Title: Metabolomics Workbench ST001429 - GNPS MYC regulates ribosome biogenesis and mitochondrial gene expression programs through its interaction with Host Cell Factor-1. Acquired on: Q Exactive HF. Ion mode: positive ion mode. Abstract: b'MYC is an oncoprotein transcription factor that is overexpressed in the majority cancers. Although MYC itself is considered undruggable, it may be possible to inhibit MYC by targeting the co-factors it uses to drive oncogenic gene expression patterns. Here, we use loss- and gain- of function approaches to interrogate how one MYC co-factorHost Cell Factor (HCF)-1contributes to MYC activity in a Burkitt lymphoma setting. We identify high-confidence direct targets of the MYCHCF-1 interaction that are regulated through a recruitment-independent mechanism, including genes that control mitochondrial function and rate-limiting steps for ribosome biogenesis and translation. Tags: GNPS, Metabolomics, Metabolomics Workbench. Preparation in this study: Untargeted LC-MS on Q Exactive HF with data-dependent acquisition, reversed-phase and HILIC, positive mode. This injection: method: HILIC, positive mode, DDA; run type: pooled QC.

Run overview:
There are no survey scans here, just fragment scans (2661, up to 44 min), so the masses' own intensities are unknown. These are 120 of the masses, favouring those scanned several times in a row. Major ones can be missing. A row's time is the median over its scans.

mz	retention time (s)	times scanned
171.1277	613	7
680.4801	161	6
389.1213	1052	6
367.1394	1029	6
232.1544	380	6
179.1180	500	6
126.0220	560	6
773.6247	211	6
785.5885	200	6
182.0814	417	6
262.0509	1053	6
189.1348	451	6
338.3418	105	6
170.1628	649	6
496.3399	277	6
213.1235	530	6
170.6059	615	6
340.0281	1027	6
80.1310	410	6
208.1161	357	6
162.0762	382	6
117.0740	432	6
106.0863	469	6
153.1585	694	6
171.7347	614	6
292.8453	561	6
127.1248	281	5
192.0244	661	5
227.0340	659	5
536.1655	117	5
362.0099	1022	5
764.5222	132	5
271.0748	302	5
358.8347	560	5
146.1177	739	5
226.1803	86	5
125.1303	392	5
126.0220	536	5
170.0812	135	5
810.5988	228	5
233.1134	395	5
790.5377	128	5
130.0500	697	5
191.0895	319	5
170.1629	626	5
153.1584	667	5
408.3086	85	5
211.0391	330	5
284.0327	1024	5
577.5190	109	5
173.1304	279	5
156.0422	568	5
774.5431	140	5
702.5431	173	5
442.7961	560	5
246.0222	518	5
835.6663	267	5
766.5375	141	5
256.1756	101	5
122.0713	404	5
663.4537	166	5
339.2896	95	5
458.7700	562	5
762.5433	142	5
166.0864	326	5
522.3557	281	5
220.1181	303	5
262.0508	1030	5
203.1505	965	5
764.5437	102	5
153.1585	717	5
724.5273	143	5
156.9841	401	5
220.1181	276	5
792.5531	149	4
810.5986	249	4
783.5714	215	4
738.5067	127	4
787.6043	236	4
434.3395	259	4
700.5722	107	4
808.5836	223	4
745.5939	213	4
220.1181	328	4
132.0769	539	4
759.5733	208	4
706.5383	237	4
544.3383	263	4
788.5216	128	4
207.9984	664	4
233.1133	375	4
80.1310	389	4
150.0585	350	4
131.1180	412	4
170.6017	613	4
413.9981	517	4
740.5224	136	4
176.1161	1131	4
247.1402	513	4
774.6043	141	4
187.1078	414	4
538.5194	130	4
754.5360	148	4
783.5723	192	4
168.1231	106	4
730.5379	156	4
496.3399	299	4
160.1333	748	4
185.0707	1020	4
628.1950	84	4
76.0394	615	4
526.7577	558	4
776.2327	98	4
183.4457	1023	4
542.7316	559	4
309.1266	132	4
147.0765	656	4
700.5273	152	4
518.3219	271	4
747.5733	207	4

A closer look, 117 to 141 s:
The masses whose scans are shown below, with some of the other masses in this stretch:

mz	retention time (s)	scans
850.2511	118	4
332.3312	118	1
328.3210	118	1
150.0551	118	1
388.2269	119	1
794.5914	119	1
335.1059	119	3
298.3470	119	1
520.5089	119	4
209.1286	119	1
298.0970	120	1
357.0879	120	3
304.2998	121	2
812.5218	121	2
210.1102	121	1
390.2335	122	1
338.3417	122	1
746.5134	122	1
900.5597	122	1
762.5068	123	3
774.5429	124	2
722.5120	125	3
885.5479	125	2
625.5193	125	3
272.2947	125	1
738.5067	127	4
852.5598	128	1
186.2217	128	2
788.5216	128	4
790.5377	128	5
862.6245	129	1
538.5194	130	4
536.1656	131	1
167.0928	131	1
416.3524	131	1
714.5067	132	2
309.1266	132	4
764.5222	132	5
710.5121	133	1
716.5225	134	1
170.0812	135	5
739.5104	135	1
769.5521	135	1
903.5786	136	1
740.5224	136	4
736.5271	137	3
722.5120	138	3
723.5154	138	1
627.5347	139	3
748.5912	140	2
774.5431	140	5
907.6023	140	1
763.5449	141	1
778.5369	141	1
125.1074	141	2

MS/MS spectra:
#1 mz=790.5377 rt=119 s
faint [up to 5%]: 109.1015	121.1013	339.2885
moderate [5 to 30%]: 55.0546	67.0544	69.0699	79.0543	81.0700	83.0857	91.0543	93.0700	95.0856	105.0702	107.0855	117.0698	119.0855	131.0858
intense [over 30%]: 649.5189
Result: Lipid: PE 40:7 (C45H76NO8P, [M+H]+). Sum composition; the individual chains are not resolved.
Peak formulas, by exact mass: 649.5189 = C43H69O4+ | 339.2885 = C21H39O3+ | 131.0858 = C10H11+ | 121.1013 = C9H13+ | 119.0855 = C9H11+ | 117.0698 = C9H9+ | 109.1015 = C8H13+ | 107.0855 = C8H11+ | 105.0702 = C8H9+ | 95.0856 = C7H11+ | 93.0700 = C7H9+ | 91.0543 = C7H7+ | 83.0857 = C6H11+ | 81.0700 = C6H9+ | 79.0543 = C6H7+ | 69.0699 = C5H9+ | 67.0544 = C5H7+ | 55.0546 = C4H7+

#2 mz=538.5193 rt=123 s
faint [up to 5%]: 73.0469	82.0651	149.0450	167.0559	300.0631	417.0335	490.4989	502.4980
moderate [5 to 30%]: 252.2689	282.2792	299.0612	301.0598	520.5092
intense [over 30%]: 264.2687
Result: Level 3: Cer 18:1;O2/16:0 | C34H67NO3 | [M+H]+.
Peak formulas, by exact mass: 520.5092 = C34H66NO2+ (loss of H2O) | 282.2792 = C18H36NO+ | 264.2687 = C18H34N+ | 252.2689 = C17H34N+ | 82.0651 = C5H8N+

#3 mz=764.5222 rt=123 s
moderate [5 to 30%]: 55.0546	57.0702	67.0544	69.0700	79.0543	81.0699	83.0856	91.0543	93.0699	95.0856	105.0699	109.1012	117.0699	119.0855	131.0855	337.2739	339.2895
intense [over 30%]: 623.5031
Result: Lipid: PE 38:6 (C43H74NO8P, [M+H]+). Sum composition; the individual chains are not resolved.
Peak formulas, by exact mass: 623.5031 = C41H67O4+ | 339.2895 = C21H39O3+ | 337.2739 = C21H37O3+ | 131.0855 = C10H11+ | 119.0855 = C9H11+ | 117.0699 = C9H9+ | 109.1012 = C8H13+ | 105.0699 = C8H9+ | 95.0856 = C7H11+ | 93.0699 = C7H9+ | 91.0543 = C7H7+ | 83.0856 = C6H11+ | 81.0699 = C6H9+ | 79.0543 = C6H7+ | 69.0700 = C5H9+ | 67.0544 = C5H7+ | 57.0702 = C4H9+ | 55.0546 = C4H7+

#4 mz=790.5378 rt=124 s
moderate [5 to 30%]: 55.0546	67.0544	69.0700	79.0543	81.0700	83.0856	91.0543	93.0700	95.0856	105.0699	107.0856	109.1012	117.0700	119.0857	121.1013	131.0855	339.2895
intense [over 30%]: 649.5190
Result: phosphatidylethanolamine; PE 40:7; C45H76NO8P; [M+H]+. Sum composition; the individual chains are not resolved.
Peak formulas, by exact mass: 649.5190 = C43H69O4+ | 339.2895 = C21H39O3+ | 131.0855 = C10H11+ | 121.1013 = C9H13+ | 119.0857 = C9H11+ | 117.0700 = C9H9+ | 109.1012 = C8H13+ | 107.0856 = C8H11+ | 105.0699 = C8H9+ | 95.0856 = C7H11+ | 93.0700 = C7H9+ | 91.0543 = C7H7+ | 83.0856 = C6H11+ | 81.0700 = C6H9+ | 79.0543 = C6H7+ | 69.0700 = C5H9+ | 67.0544 = C5H7+ | 55.0546 = C4H7+

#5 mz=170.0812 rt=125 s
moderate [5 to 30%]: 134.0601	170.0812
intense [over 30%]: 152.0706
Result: C8H11NO3, seen as [M+H]+; assigned to pyridoxine, Cc1ncc(CO)c(CO)c1O. Class: Pyridines and derivatives.
Peak formulas, by exact mass: 170.0812 = precursor | 152.0706 = C8H10NO2+ (loss of H2O) | 134.0601 = C8H8NO+ (loss of 2 H2O)
Candidates for C8H11NO3 [M+H]+, with the chance of each: pyridoxine, Cc1ncc(CO)c(CO)c1O, p=0.91 | not listed, p=0.09

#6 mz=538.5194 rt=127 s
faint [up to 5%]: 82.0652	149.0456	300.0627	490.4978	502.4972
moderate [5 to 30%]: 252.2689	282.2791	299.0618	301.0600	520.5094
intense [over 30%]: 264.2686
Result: Lipid: Cer 18:1;O2/16:0 (C34H67NO3, [M+H]+). Double-bond positions are not determined.
Peak formulas, by exact mass: 520.5094 = C34H66NO2+ (loss of H2O) | 502.4972 = C34H64NO+ (loss of 2 H2O) | 282.2791 = C18H36NO+ | 264.2686 = C18H34N+ | 252.2689 = C17H34N+

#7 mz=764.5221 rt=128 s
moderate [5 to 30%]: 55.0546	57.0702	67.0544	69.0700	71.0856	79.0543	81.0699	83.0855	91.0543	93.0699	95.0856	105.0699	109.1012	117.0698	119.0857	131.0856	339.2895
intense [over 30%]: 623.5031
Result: Lipid: PE 38:6 (C43H74NO8P, [M+H]+).
Peak formulas, by exact mass: 623.5031 = C41H67O4+ | 339.2895 = C21H39O3+ | 131.0856 = C10H11+ | 119.0857 = C9H11+ | 117.0698 = C9H9+ | 109.1012 = C8H13+ | 105.0699 = C8H9+ | 95.0856 = C7H11+ | 93.0699 = C7H9+ | 91.0543 = C7H7+ | 83.0855 = C6H11+ | 81.0699 = C6H9+ | 79.0543 = C6H7+ | 71.0856 = C5H11+ | 69.0700 = C5H9+ | 67.0544 = C5H7+ | 57.0702 = C4H9+ | 55.0546 = C4H7+

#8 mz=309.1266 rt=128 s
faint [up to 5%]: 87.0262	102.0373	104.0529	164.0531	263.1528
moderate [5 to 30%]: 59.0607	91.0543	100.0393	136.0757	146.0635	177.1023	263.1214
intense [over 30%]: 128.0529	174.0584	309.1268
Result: [M+H]+ of C15H20N2O3S, probably benzylpenilloic acid, CC1(C)SC(CNC(=O)Cc2ccccc2)NC1C(=O)O. Class: Carboxylic acids and derivatives.
Peak formulas, by exact mass: 309.1268 = precursor | 263.1214 = C14H19N2OS+ (loss of CH2O2) | 177.1023 = C10H13N2O+ | 174.0584 = C7H12NO2S+ | 146.0635 = C6H12NOS+ | 136.0757 = C8H10NO+ | 128.0529 = C6H10NS+ | 100.0393 = C4H6NO2+ | 91.0543 = C7H7+ benzyl/tropylium | 59.0607 = C2H7N2+
Candidates for C15H20N2O3S [M+H]+, with the chance of each: benzylpenilloic acid, CC1(C)SC(CNC(=O)Cc2ccccc2)NC1C(=O)O, p=0.78 | not listed, p=0.22

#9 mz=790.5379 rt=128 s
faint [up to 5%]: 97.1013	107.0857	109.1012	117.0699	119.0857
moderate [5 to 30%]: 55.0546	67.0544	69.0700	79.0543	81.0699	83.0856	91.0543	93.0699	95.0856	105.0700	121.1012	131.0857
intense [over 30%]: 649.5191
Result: [M+H]+ of PE 40:7, C45H76NO8P (rule-based lipid annotation).
Peak formulas, by exact mass: 649.5191 = C43H69O4+ | 131.0857 = C10H11+ | 121.1012 = C9H13+ | 119.0857 = C9H11+ | 117.0699 = C9H9+ | 109.1012 = C8H13+ | 107.0857 = C8H11+ | 105.0700 = C8H9+ | 97.1013 = C7H13+ | 95.0856 = C7H11+ | 93.0699 = C7H9+ | 91.0543 = C7H7+ | 83.0856 = C6H11+ | 81.0699 = C6H9+ | 79.0543 = C6H7+ | 69.0700 = C5H9+ | 67.0544 = C5H7+ | 55.0546 = C4H7+

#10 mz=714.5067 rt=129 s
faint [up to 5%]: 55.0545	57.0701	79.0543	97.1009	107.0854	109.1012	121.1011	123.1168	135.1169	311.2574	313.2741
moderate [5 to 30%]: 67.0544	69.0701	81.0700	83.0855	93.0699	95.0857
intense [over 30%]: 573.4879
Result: [M+H]+ of PE 34:3, C39H72NO8P (rule-based lipid annotation). Sum composition; the individual chains are not resolved.
Peak formulas, by exact mass: 573.4879 = C37H65O4+ | 121.1011 = C9H13+ | 109.1012 = C8H13+ | 95.0857 = C7H11+ | 93.0699 = C7H9+ | 83.0855 = C6H11+ | 81.0700 = C6H9+ | 79.0543 = C6H7+ | 69.0701 = C5H9+ | 67.0544 = C5H7+ | 57.0701 = C4H9+

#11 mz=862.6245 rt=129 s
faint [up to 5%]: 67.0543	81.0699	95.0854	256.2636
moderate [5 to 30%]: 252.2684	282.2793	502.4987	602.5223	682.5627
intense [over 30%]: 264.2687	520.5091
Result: [M+H]+ of C46H87NO13. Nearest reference: Hex2Cer 18:1;O2/16:0; the fit is partial. Double-bond positions are not determined. Class: dihexosylceramide.
Peak formulas, by exact mass: 682.5627 = C40H76NO7+ | 520.5091 = C34H66NO2+ | 282.2793 = C18H36NO+ | 264.2687 = C18H34N+ | 252.2684 = C17H34N+

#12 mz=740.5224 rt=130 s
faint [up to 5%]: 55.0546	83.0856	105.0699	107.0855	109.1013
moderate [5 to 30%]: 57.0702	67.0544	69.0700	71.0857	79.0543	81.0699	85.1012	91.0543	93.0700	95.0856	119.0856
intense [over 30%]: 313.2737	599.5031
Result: [M+H]+ of PE 36:4, C41H74NO8P (rule-based lipid annotation). Sum composition; the individual chains are not resolved.
Peak formulas, by exact mass: 599.5031 = C39H67O4+ | 313.2737 = C19H37O3+ | 119.0856 = C9H11+ | 109.1013 = C8H13+ | 105.0699 = C8H9+ | 95.0856 = C7H11+ | 93.0700 = C7H9+ | 91.0543 = C7H7+ | 85.1012 = C6H13+ | 83.0856 = C6H11+ | 81.0699 = C6H9+ | 79.0543 = C6H7+ | 71.0857 = C5H11+ | 69.0700 = C5H9+ | 67.0544 = C5H7+ | 57.0702 = C4H9+

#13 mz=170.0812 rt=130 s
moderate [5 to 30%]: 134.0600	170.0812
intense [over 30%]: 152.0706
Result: C8H11NO3, seen as [M+H]+; assigned to pyridoxine, Cc1ncc(CO)c(CO)c1O. Class: Pyridines and derivatives.
Peak formulas, by exact mass: 170.0812 = precursor | 152.0706 = C8H10NO2+ (loss of H2O) | 134.0600 = C8H8NO+ (loss of 2 H2O)
Candidates for C8H11NO3 [M+H]+, with the chance of each: pyridoxine, Cc1ncc(CO)c(CO)c1O, p=0.91 | not listed, p=0.09

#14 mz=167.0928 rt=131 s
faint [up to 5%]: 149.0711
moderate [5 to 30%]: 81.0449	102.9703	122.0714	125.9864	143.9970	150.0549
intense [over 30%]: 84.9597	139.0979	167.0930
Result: Tentative composition C7H11N4O+.

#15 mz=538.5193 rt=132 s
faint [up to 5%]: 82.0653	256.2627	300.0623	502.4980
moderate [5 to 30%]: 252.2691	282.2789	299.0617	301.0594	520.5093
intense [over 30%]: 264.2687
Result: The fragments point to ceramide: Cer 18:1;O2/16:0, C34H67NO3, [M+H]+. Double-bond positions are not determined.
Peak formulas, by exact mass: 520.5093 = C34H66NO2+ (loss of H2O) | 282.2789 = C18H36NO+ | 264.2687 = C18H34N+ | 252.2691 = C17H34N+

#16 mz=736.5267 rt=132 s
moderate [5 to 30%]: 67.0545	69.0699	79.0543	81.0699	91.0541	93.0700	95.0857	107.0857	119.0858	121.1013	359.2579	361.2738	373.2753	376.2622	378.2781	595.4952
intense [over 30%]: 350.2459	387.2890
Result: Ion formula C42H75NO7P+; adduct and structure open. Class: Glycerophospholipids.
Peak formulas, by exact mass: 387.2890 = C25H39O3+ | 378.2781 = C19H41NO4P+ | 376.2622 = C19H39NO4P+ | 361.2738 = C23H37O3+ | 359.2579 = C23H35O3+ | 350.2459 = C17H37NO4P+ | 121.1013 = C9H13+ | 119.0858 = C9H11+ | 107.0857 = C8H11+ | 95.0857 = C7H11+ | 93.0700 = C7H9+ | 91.0541 = C7H7+ | 81.0699 = C6H9+ | 79.0543 = C6H7+ | 69.0699 = C5H9+ | 67.0545 = C5H7+

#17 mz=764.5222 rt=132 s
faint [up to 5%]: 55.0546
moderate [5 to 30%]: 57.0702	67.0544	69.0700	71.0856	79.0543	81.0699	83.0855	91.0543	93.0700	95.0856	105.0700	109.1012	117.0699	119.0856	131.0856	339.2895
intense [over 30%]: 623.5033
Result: Lipid: PE 38:6 (C43H74NO8P, [M+H]+).
Peak formulas, by exact mass: 623.5033 = C41H67O4+ | 339.2895 = C21H39O3+ | 131.0856 = C10H11+ | 119.0856 = C9H11+ | 117.0699 = C9H9+ | 109.1012 = C8H13+ | 105.0700 = C8H9+ | 95.0856 = C7H11+ | 93.0700 = C7H9+ | 91.0543 = C7H7+ | 83.0855 = C6H11+ | 81.0699 = C6H9+ | 79.0543 = C6H7+ | 71.0856 = C5H11+ | 69.0700 = C5H9+ | 67.0544 = C5H7+ | 57.0702 = C4H9+ | 55.0546 = C4H7+

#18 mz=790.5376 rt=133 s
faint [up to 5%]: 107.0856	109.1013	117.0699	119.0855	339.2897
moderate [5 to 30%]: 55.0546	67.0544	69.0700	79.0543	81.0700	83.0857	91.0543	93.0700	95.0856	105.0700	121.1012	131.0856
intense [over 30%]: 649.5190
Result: [M+H]+ of PE 40:7, C45H76NO8P (rule-based lipid annotation).
Peak formulas, by exact mass: 649.5190 = C43H69O4+ | 339.2897 = C21H39O3+ | 131.0856 = C10H11+ | 121.1012 = C9H13+ | 119.0855 = C9H11+ | 117.0699 = C9H9+ | 109.1013 = C8H13+ | 107.0856 = C8H11+ | 105.0700 = C8H9+ | 95.0856 = C7H11+ | 93.0700 = C7H9+ | 91.0543 = C7H7+ | 83.0857 = C6H11+ | 81.0700 = C6H9+ | 79.0543 = C6H7+ | 69.0700 = C5H9+ | 67.0544 = C5H7+ | 55.0546 = C4H7+

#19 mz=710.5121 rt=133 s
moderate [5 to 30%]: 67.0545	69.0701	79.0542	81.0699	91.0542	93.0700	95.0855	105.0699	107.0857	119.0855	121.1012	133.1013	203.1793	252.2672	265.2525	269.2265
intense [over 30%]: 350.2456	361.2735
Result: Ion formula C40H73NO7P+; adduct and structure open. Class: Glycerophospholipids.
Peak formulas, by exact mass: 361.2735 = C23H37O3+ | 350.2456 = C17H37NO4P+ | 269.2265 = C20H29+ | 265.2525 = C18H33O+ | 203.1793 = C15H23+ | 133.1013 = C10H13+ | 121.1012 = C9H13+ | 119.0855 = C9H11+ | 107.0857 = C8H11+ | 105.0699 = C8H9+ | 95.0855 = C7H11+ | 93.0700 = C7H9+ | 91.0542 = C7H7+ | 81.0699 = C6H9+ | 79.0542 = C6H7+ | 69.0701 = C5H9+ | 67.0545 = C5H7+

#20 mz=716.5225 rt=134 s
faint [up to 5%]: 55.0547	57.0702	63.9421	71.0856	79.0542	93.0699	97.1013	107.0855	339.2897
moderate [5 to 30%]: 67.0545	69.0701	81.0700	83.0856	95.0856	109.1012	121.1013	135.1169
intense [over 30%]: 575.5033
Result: Fragments are those of a phosphatidylethanolamine. Mass fits PE 34:2, C39H74NO8P, as [M+H]+.
Peak formulas, by exact mass: 575.5033 = C37H67O4+ | 135.1169 = C10H15+ | 121.1013 = C9H13+ | 109.1012 = C8H13+ | 97.1013 = C7H13+ | 95.0856 = C7H11+ | 93.0699 = C7H9+ | 83.0856 = C6H11+ | 81.0700 = C6H9+ | 69.0701 = C5H9+ | 67.0545 = C5H7+ | 55.0547 = C4H7+

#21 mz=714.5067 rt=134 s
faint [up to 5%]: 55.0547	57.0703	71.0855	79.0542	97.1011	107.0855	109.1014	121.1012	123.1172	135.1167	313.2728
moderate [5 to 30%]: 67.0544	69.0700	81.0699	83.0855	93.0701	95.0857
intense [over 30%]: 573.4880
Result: phosphatidylethanolamine; PE 34:3; C39H72NO8P; [M+H]+. Sum composition; the individual chains are not resolved.
Peak formulas, by exact mass: 573.4880 = C37H65O4+ | 109.1014 = C8H13+ | 95.0857 = C7H11+ | 93.0701 = C7H9+ | 83.0855 = C6H11+ | 81.0699 = C6H9+ | 79.0542 = C6H7+ | 69.0700 = C5H9+ | 67.0544 = C5H7+ | 57.0703 = C4H9+

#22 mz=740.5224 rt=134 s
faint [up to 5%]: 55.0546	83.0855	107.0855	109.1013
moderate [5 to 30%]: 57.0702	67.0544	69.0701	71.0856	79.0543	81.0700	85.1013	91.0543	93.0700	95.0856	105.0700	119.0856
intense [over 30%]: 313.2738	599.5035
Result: PE 36:4, C41H74NO8P, [M+H]+; phosphatidylethanolamine by its class-specific fragments. Only the total of carbons and double bonds is known.
Peak formulas, by exact mass: 599.5035 = C39H67O4+ | 313.2738 = C19H37O3+ | 119.0856 = C9H11+ | 109.1013 = C8H13+ | 105.0700 = C8H9+ | 95.0856 = C7H11+ | 93.0700 = C7H9+ | 91.0543 = C7H7+ | 85.1013 = C6H13+ | 83.0855 = C6H11+ | 81.0700 = C6H9+ | 79.0543 = C6H7+ | 71.0856 = C5H11+ | 69.0701 = C5H9+ | 67.0544 = C5H7+ | 57.0702 = C4H9+

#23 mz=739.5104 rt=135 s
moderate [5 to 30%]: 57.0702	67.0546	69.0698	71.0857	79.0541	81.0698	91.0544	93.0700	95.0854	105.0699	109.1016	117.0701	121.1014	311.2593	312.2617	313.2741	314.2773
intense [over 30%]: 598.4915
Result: Ion formula C41H73NO8P+; adduct and structure open. The selected precursor is its M+1 isotope peak.

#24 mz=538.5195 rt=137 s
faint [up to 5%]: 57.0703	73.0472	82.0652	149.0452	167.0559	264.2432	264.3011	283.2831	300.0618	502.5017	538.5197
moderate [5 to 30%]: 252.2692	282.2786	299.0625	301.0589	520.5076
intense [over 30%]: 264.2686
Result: [M+H]+ of Cer 18:1;O2/16:0, C34H67NO3 (rule-based lipid annotation). Double-bond positions are not determined.
Peak formulas, by exact mass: 538.5197 = precursor | 520.5076 = C34H66NO2+ (loss of H2O) | 282.2786 = C18H36NO+ | 264.2686 = C18H34N+ | 252.2692 = C17H34N+

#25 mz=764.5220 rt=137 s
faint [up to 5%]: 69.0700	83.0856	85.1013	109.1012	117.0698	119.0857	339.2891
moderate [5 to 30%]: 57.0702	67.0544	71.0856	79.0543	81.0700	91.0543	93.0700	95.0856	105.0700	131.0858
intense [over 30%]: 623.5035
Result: phosphatidylethanolamine; PE 38:6; C43H74NO8P; [M+H]+. Only the total of carbons and double bonds is known.
Peak formulas, by exact mass: 623.5035 = C41H67O4+ | 339.2891 = C21H39O3+ | 131.0858 = C10H11+ | 119.0857 = C9H11+ | 117.0698 = C9H9+ | 109.1012 = C8H13+ | 105.0700 = C8H9+ | 95.0856 = C7H11+ | 93.0700 = C7H9+ | 91.0543 = C7H7+ | 85.1013 = C6H13+ | 83.0856 = C6H11+ | 81.0700 = C6H9+ | 79.0543 = C6H7+ | 71.0856 = C5H11+ | 69.0700 = C5H9+ | 67.0544 = C5H7+ | 57.0702 = C4H9+

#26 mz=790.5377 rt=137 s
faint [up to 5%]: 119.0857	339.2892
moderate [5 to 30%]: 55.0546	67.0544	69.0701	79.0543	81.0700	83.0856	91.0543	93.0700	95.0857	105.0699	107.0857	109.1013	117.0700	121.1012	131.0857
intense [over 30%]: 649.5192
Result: Lipid: PE 40:7 (C45H76NO8P, [M+H]+).
Peak formulas, by exact mass: 649.5192 = C43H69O4+ | 339.2892 = C21H39O3+ | 131.0857 = C10H11+ | 121.1012 = C9H13+ | 119.0857 = C9H11+ | 117.0700 = C9H9+ | 109.1013 = C8H13+ | 107.0857 = C8H11+ | 105.0699 = C8H9+ | 95.0857 = C7H11+ | 93.0700 = C7H9+ | 91.0543 = C7H7+ | 83.0856 = C6H11+ | 81.0700 = C6H9+ | 79.0543 = C6H7+ | 69.0701 = C5H9+ | 67.0544 = C5H7+ | 55.0546 = C4H7+

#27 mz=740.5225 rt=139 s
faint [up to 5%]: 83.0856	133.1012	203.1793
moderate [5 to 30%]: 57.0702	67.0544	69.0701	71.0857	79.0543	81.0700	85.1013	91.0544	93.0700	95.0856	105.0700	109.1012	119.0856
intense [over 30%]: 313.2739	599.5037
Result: PE 36:4, C41H74NO8P, [M+H]+; phosphatidylethanolamine by its class-specific fragments. Only the total of carbons and double bonds is known.
Peak formulas, by exact mass: 599.5037 = C39H67O4+ | 313.2739 = C19H37O3+ | 119.0856 = C9H11+ | 109.1012 = C8H13+ | 105.0700 = C8H9+ | 95.0856 = C7H11+ | 93.0700 = C7H9+ | 91.0544 = C7H7+ | 85.1013 = C6H13+ | 83.0856 = C6H11+ | 81.0700 = C6H9+ | 79.0543 = C6H7+ | 71.0857 = C5H11+ | 69.0701 = C5H9+ | 67.0544 = C5H7+ | 57.0702 = C4H9+

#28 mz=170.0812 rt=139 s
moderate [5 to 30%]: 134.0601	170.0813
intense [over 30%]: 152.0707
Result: C8H11NO3, seen as [M+H]+; assigned to pyridoxine, Cc1ncc(CO)c(CO)c1O. Class: Pyridines and derivatives.
Peak formulas, by exact mass: 170.0813 = precursor | 152.0707 = C8H10NO2+ (loss of H2O) | 134.0601 = C8H8NO+ (loss of 2 H2O)
Candidates for C8H11NO3 [M+H]+, with the chance of each: pyridoxine, Cc1ncc(CO)c(CO)c1O, p=0.91 | not listed, p=0.09

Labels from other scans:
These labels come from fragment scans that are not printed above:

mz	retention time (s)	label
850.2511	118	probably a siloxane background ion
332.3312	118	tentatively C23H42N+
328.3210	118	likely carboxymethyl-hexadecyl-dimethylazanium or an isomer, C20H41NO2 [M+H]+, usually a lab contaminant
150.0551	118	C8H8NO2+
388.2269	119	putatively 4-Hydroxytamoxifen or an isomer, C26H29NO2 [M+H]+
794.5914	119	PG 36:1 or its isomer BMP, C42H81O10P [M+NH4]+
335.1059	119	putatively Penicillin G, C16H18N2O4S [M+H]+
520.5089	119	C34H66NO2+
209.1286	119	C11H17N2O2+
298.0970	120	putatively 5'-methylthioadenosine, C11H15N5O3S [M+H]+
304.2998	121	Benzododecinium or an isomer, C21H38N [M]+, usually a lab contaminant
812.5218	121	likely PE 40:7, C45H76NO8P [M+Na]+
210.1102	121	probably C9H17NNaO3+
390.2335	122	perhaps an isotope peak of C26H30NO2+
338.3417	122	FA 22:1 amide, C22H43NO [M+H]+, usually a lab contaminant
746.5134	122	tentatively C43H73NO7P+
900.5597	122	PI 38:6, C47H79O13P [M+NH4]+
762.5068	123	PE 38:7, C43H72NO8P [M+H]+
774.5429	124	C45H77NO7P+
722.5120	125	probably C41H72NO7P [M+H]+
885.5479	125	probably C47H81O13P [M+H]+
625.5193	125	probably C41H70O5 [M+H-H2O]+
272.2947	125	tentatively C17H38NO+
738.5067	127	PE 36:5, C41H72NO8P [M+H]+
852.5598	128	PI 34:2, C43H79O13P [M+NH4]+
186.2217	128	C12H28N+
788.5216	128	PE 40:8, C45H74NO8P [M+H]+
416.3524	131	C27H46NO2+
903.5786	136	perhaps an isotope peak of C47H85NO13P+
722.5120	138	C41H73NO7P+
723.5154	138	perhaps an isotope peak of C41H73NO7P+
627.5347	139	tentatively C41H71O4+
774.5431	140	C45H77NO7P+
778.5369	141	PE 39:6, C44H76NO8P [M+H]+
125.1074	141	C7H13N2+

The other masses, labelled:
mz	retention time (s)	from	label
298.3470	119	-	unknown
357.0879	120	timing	probably [M+Na]+ of the molecule that gives 335.1059 (putatively Penicillin G)
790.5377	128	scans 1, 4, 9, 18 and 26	PE 40:7, C45H76NO8P [M+H]+
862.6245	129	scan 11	tentatively Hex2Cer 18:1;O2/16:0 or an isomer, C46H87NO13 [M+H]+
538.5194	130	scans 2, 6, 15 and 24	Cer 18:1;O2/16:0, C34H67NO3 [M+H]+
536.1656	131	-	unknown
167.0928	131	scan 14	tentatively C7H11N4O+
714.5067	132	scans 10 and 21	PE 34:3, C39H72NO8P [M+H]+
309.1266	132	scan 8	likely benzylpenilloic acid, C15H20N2O3S [M+H]+
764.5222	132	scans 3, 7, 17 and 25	PE 38:6, C43H74NO8P [M+H]+
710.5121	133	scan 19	C40H73NO7P+
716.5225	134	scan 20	PE 34:2, C39H74NO8P [M+H]+
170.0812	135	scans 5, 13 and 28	pyridoxine, C8H11NO3 [M+H]+
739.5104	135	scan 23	perhaps an isotope peak of C41H73NO8P+
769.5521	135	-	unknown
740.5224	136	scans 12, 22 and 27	PE 36:4, C41H74NO8P [M+H]+
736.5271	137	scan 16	C42H75NO7P+
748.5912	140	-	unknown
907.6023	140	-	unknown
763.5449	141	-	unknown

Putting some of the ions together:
- At 119 s, 2 masses probably come from one molecule, putatively Penicillin G (C16H18N2O4S): 335.1059 [M+H]+ and 357.0879 [M+Na]+.